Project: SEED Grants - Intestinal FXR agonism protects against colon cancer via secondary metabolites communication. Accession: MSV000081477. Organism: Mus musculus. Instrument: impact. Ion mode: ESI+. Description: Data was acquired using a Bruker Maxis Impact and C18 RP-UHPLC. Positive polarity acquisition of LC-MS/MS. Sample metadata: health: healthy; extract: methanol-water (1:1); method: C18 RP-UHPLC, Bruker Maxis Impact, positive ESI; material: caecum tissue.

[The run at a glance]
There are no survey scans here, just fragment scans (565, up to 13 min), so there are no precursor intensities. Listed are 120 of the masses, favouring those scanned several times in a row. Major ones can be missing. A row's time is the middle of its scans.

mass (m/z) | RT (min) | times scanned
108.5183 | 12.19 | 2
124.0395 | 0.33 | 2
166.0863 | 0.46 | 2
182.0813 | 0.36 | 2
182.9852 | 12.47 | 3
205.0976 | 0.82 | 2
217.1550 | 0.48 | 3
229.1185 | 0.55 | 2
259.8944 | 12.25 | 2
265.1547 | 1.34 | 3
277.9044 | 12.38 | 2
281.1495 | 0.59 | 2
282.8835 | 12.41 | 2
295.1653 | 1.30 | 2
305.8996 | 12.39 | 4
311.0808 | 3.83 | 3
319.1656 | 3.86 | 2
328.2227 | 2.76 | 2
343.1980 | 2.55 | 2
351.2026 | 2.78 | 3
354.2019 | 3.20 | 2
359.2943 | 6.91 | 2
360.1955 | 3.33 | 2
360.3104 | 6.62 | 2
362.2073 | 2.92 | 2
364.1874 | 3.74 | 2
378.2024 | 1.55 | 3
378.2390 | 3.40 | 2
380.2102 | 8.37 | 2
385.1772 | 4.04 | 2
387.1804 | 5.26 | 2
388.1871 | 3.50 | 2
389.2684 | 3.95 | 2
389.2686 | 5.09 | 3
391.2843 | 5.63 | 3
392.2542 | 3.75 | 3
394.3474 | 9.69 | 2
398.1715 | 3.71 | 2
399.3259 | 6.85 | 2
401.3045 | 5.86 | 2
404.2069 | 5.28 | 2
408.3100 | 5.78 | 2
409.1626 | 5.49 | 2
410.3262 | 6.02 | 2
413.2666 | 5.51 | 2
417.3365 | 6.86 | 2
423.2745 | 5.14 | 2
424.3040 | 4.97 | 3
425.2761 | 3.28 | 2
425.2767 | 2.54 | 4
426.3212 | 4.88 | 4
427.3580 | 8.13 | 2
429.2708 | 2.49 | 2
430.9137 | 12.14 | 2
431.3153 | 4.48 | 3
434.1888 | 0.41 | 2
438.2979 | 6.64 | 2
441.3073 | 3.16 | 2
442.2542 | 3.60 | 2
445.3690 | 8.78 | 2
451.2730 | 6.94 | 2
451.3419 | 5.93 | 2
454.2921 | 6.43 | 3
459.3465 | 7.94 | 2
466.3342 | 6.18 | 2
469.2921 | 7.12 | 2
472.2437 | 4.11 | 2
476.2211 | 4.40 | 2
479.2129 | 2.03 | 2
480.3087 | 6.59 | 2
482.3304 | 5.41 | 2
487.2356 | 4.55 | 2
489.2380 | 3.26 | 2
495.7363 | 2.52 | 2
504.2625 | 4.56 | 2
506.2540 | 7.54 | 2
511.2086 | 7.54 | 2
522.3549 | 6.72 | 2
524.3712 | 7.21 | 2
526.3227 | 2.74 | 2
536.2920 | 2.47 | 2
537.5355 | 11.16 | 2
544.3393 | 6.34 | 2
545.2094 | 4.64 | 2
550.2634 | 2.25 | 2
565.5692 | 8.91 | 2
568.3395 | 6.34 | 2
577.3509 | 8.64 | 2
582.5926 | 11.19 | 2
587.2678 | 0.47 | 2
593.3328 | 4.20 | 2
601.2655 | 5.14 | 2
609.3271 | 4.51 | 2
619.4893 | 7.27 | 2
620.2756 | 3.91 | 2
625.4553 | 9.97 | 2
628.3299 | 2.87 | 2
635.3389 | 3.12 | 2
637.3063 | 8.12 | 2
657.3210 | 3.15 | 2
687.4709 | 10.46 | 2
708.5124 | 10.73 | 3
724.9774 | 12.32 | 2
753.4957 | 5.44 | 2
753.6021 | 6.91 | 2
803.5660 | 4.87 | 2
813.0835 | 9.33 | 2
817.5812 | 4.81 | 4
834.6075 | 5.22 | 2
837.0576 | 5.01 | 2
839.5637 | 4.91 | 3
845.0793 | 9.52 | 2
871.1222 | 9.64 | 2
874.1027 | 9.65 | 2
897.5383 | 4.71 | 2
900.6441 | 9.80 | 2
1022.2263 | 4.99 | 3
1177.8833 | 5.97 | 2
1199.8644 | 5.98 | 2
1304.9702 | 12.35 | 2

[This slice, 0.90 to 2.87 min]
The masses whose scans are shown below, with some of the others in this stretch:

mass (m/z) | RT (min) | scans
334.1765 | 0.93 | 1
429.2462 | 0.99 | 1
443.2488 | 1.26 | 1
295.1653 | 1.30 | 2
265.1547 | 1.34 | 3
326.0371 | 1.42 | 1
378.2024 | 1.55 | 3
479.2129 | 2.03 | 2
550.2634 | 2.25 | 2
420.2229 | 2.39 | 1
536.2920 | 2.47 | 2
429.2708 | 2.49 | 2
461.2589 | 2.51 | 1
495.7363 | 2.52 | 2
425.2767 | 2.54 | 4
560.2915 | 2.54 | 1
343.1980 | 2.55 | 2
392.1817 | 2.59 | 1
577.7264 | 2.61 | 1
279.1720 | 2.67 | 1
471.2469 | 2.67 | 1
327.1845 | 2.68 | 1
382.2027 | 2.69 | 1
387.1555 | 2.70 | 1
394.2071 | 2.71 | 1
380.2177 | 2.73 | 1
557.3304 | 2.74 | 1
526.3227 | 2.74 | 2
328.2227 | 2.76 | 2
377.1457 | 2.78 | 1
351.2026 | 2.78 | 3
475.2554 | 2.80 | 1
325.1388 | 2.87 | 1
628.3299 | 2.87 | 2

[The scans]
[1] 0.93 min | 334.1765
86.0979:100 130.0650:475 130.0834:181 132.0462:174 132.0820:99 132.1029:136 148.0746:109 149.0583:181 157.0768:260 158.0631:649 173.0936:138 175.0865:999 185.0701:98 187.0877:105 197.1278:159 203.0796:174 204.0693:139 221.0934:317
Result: Best ion formula, uncertain: C17H24N3O4+. Confidence 0.52. Class: Carboxylic acids and derivatives.
Peak formulas, by exact mass: 130.0650: C9H8N+ | 132.1029: C6H14NO2+ | 149.0583: C7H7N3O+• | 157.0768: C10H9N2+ | 175.0865: C10H11N2O+ | 185.0701: C11H9N2O+ | 197.1278: C10H17N2O2+
Candidates for C17H23N3O4 [M+H]+, with the chance of each: CC(C)CC(NC(=O)C(N)CC1C(=O)Nc2ccccc21)C(=O)O (23%) | other (77%)

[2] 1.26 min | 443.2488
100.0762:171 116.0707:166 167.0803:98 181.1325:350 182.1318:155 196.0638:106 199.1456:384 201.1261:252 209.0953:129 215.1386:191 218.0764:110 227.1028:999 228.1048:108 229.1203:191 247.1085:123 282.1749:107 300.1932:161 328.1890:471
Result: Best ion formula, uncertain: C20H35N4O7+. Confidence 0.81.
Peak formulas, by exact mass: 100.0762: C5H10NO+ | 116.0707: C5H10NO2+ | 196.0638: C12H8N2O+• | 201.1261: C12H15N3+• | 209.0953: C15H13O+ | 215.1386: C10H19N2O3+ | 218.0764: C7H12N3O5+ | 227.1028: C10H15N2O4+ | 229.1203: C13H15N3O+•

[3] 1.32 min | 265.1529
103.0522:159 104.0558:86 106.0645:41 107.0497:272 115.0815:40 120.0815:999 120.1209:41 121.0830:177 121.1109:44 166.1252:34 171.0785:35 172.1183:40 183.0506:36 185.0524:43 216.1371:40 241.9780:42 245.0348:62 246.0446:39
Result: Formula: undetermined. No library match.

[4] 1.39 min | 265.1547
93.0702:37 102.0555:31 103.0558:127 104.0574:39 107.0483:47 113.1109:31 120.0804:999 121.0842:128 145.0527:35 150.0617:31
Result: Ion C14H21N2O3+, likely [M+H]+ of C14H20N2O3; structure open. Confidence 0.87. Class: Carboxylic acids and derivatives. This scan alone may not settle the call.
Peak formulas, by exact mass: 107.0483: C7H7O+ | 120.0804: C8H10N+

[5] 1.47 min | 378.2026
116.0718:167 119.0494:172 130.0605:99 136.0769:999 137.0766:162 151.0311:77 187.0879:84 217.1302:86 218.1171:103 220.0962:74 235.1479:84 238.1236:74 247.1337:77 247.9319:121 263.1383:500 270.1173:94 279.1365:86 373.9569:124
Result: The ion is C19H28N3O5+. This scan alone may not settle the call.

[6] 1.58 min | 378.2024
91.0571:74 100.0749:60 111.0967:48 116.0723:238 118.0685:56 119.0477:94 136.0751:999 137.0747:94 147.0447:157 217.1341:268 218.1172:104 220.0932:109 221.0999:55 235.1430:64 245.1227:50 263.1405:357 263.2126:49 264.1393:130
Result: Best ion formula, uncertain: C19H28N3O5+. Confidence 0.56. Class: Carboxylic acids and derivatives.
Peak formulas, by exact mass: 100.0749: C5H10NO+ | 136.0751: C8H10NO+ | 147.0447: C9H7O2+ | 217.1341: C13H17N2O+ | 218.1172: C13H16NO2+ | 220.0932: C7H14N3O5+ | 263.2126: C16H27N2O+ | 264.1393: C18H18NO+
Candidates for C19H27N3O5 [M+H]+, with the chance of each: Tyr-Val-Pro, CC(C)C(NC(=O)C(N)Cc1ccc(O)cc1)C(=O)N1CCCC1C(=O)O (23%) | Val-Tyr-Pro, CC(C)C(N)C(=O)NC(Cc1ccc(O)cc1)C(=O)N1CCCC1C(=O)O (18%) | other (59%)

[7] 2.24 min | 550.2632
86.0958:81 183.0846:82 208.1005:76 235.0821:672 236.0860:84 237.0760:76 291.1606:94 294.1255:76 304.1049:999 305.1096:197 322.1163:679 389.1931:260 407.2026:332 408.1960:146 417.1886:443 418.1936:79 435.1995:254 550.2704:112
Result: By mass alone: 86.0958 C5H12N+. Formula: undetermined. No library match.

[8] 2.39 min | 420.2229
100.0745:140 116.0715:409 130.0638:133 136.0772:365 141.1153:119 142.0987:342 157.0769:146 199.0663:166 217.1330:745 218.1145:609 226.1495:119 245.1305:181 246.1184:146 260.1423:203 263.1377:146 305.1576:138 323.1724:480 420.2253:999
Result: Formula: undetermined. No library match.

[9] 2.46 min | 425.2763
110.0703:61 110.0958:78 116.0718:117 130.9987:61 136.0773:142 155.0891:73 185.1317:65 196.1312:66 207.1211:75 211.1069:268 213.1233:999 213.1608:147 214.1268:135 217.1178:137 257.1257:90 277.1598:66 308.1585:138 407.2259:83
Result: By mass alone: 110.0958 C7H12N+. Formula: undetermined. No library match.

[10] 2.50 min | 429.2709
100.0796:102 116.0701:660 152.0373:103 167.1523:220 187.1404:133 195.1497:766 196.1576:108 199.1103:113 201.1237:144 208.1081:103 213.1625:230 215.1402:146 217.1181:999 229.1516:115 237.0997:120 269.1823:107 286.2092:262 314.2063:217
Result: Best ion formula, uncertain: C20H37N4O6+. This scan alone may not settle the call. Confidence 0.76.
Peak formulas, by exact mass: 116.0701: C5H10NO2+ | 195.1497: C11H19N2O+ | 199.1103: C12H13N3+• | 201.1237: C9H17N2O3+ | 208.1081: C10H14N3O2+ | 217.1181: C9H17N2O4+ | 237.0997: C12H15NO4+• | 269.1823: C9H25N4O5+ | 314.2063: C15H28N3O4+

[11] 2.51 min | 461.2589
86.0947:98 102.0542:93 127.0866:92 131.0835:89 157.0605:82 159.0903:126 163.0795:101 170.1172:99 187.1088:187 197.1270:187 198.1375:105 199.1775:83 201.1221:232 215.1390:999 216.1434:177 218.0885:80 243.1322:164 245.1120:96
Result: By mass alone: 157.0605 C6H9N2O3+, 127.0866 C6H11N2O+. Formula: undetermined. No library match.

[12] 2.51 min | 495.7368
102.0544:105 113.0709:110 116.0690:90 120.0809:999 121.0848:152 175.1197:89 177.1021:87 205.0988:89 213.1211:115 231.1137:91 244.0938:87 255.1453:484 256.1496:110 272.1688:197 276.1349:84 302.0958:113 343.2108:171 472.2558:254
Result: By mass alone: 120.0809 C8H10N+, 113.0709 C5H9N2O+, 102.0544 C4H8NO2+. Formula: undetermined. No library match.

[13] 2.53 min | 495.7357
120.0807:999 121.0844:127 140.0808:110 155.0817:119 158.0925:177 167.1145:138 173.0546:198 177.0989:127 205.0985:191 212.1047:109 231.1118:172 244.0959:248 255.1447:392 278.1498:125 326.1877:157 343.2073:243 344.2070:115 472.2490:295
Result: By mass alone: 158.0925 C6H12N3O2+, 155.0817 C7H11N2O2+, 120.0807 C8H10N+. Formula: undetermined. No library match.

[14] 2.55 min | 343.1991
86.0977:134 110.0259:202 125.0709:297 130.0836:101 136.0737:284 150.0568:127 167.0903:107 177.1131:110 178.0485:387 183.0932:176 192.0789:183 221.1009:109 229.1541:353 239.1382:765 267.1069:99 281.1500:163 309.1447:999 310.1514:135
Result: By mass alone: 125.0709 C6H9N2O+. Formula: undetermined. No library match.

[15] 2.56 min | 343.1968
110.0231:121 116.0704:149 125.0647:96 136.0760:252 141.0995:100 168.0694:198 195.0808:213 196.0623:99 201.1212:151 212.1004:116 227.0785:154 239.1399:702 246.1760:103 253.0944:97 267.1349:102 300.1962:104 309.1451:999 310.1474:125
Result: Best ion formula, uncertain: C15H27N4O5+. The call may need more than this one scan.

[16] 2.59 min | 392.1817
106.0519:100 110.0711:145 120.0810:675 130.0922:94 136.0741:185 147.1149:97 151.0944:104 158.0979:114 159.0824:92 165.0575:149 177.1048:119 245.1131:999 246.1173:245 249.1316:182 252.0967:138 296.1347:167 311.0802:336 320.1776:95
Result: Best ion formula, uncertain: C19H26N3O6+. Possibly formed in the source. Confidence 0.68.
Peak formulas, by exact mass: 106.0519: C6H6N2+• | 110.0711: C5H8N3+ | 120.0810: C8H10N+ | 165.0575: C12H7N+• | 245.1131: C10H17N2O5+

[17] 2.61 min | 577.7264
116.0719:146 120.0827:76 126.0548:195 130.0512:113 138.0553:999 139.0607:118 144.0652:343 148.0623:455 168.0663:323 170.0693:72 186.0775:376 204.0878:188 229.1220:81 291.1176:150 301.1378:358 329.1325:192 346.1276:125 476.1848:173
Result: By mass alone: 168.0663 C8H10NO3+, 144.0652 C6H10NO3+, 138.0553 C7H8NO2+, 126.0548 C6H8NO2+. Formula: undetermined. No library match.

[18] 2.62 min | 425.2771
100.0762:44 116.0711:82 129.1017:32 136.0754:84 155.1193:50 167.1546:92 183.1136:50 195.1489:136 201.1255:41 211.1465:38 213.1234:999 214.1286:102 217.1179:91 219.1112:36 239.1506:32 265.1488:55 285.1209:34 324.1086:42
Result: By mass alone: 167.1546 C10H19N2+, 116.0711 C5H10NO2+. Formula: undetermined. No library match.

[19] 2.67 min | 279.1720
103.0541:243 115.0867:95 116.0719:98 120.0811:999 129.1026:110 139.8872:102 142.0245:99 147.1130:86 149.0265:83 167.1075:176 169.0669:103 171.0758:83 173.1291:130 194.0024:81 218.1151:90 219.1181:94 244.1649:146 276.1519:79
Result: By mass alone: 147.1130 C6H15N2O2+, 129.1026 C6H13N2O+, 120.0811 C8H10N+, 115.0867 C5H11N2O+, 103.0541 C8H7+. Formula: undetermined. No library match.

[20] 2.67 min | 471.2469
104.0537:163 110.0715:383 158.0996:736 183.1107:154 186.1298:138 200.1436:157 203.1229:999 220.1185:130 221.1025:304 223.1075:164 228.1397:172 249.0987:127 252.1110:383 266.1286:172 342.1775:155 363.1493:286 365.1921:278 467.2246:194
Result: By mass alone: 110.0715 C5H8N3+. Formula: undetermined. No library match.

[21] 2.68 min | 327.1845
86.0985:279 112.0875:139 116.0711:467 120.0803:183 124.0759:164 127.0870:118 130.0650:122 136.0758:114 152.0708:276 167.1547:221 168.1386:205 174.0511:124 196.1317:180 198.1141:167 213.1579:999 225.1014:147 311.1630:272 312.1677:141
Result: By mass alone: 168.1386 C10H18NO+, 167.1547 C10H19N2+, 152.0708 C8H10NO2+, 136.0758 C8H10NO+, 130.0650 C9H8N+, 127.0870 C6H11N2O+, 124.0759 C7H10NO+, 120.0803 C8H10N+, 116.0711 C5H10NO2+. Formula: undetermined. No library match.

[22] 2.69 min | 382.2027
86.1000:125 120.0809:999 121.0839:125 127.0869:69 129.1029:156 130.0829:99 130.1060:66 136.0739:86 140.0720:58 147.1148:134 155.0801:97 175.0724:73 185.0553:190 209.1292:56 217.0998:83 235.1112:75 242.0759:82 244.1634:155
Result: By mass alone: 129.1029 C6H13N2O+, 127.0869 C6H11N2O+, 120.0809 C8H10N+. Formula: undetermined. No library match.

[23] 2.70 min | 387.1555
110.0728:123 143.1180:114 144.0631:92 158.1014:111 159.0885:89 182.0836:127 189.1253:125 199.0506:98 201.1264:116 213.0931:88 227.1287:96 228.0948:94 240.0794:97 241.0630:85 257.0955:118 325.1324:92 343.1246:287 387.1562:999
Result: By mass alone: 143.1180 C7H15N2O+. Formula: undetermined. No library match.

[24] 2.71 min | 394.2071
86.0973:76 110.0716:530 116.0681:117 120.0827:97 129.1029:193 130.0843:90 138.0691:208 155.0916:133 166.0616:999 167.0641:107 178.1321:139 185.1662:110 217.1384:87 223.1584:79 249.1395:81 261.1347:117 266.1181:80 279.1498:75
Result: By mass alone: 129.1029 C6H13N2O+. Formula: undetermined. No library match.

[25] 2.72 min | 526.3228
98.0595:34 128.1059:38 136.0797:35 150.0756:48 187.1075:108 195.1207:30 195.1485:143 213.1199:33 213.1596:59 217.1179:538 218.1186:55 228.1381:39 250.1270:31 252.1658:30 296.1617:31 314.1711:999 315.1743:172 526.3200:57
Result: Ion C25H44N5O7+, likely [M+H]+ of C25H43N5O7; structure open. Confidence 0.78.
Peak formulas, by exact mass: 150.0756: C5H12NO4+ | 187.1075: C8H15N2O3+ | 195.1485: C11H19N2O+ | 213.1596: C11H21N2O2+ | 217.1179: C9H17N2O4+ | 314.1711: C14H24N3O5+ | 526.3200: C25H44N5O7+ precursor

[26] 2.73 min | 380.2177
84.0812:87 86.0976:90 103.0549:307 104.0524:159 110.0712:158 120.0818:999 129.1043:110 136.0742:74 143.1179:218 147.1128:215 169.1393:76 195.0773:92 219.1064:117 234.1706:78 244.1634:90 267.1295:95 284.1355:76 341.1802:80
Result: Best ion formula, uncertain: C19H30N3O5+.

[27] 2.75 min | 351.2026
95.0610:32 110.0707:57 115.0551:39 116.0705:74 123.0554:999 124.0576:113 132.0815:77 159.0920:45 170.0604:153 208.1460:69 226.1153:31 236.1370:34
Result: By mass alone: 123.0554 C6H7N2O+, 116.0705 C5H10NO2+, 110.0707 C5H8N3+. Formula candidates: C17H27N4O4+, score 0.18. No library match.

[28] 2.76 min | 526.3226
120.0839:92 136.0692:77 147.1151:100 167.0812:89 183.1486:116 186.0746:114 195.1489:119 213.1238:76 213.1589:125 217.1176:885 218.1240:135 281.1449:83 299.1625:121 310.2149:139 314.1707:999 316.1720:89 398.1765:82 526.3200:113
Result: Best ion formula, uncertain: C25H44N5O7+. Confidence 0.54.
Peak formulas, by exact mass: 167.0812: C8H11N2O2+ | 183.1486: C10H19N2O+ | 186.0746: C6H10N4O3+• | 195.1489: C11H19N2O+ | 213.1238: C10H17N2O3+ | 213.1589: C11H21N2O2+ | 217.1176: C9H17N2O4+ | 218.1240: C7H16N5O3+ | 281.1449: C9H21N4O6+ | 310.2149: C18H30O4+• | 314.1707: C14H24N3O5+ | 526.3200: C25H44N5O7+ precursor

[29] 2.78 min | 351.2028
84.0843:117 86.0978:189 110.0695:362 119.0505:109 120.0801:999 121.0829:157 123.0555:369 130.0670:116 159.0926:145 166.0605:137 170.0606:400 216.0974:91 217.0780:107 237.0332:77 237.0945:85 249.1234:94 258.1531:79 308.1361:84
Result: By mass alone: 166.0605 C7H8N3O2+, 123.0555 C6H7N2O+, 120.0801 C8H10N+. Formula: undetermined. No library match.

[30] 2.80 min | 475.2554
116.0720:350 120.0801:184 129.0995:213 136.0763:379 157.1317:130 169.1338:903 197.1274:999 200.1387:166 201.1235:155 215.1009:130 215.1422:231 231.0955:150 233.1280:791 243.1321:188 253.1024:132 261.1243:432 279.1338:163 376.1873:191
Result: By mass alone: 169.1338 C9H17N2O+, 136.0763 C8H10NO+. Formula: undetermined. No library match.

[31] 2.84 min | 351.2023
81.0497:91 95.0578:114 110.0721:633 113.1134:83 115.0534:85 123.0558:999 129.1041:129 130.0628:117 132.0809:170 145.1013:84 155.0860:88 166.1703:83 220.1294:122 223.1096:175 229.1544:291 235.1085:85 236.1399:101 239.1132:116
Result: By mass alone: 145.1013 C11H13+, 132.0809 C9H10N+, 123.0558 C6H7N2O+. Formula candidates: C17H27N4O4+, score 0.24. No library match.

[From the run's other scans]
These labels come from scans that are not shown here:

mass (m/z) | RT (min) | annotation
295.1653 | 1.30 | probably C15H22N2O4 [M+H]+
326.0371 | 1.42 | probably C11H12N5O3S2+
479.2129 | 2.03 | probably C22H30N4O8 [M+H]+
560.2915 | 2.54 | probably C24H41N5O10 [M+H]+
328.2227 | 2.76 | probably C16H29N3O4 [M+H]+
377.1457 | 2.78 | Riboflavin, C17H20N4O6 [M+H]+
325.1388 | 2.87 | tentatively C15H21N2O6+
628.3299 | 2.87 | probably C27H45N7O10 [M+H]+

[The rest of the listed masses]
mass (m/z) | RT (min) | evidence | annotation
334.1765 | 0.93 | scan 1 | tentatively C17H24N3O4+
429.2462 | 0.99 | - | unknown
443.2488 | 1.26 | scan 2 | tentatively C20H35N4O7+
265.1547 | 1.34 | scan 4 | probably C14H20N2O3 [M+H]+
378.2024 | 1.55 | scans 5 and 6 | probably C19H28N3O5+
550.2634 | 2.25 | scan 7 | unknown
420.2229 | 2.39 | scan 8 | unknown
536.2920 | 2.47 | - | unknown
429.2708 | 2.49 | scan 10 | tentatively C20H37N4O6+
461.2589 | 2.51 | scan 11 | unknown
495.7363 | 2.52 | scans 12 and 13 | unknown
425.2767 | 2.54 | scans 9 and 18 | unknown
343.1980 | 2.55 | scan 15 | tentatively C15H27N4O5+
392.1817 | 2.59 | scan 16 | tentatively C19H26N3O6+
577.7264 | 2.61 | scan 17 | unknown
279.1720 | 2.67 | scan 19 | unknown
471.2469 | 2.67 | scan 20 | unknown
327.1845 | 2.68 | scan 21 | unknown
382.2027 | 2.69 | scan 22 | unknown
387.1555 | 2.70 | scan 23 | unknown
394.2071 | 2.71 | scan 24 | unknown
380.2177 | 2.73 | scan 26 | tentatively C19H30N3O5+
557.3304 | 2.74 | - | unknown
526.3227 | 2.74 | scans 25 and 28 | probably C25H43N5O7 [M+H]+
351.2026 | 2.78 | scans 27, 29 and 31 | unknown
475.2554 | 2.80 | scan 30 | unknown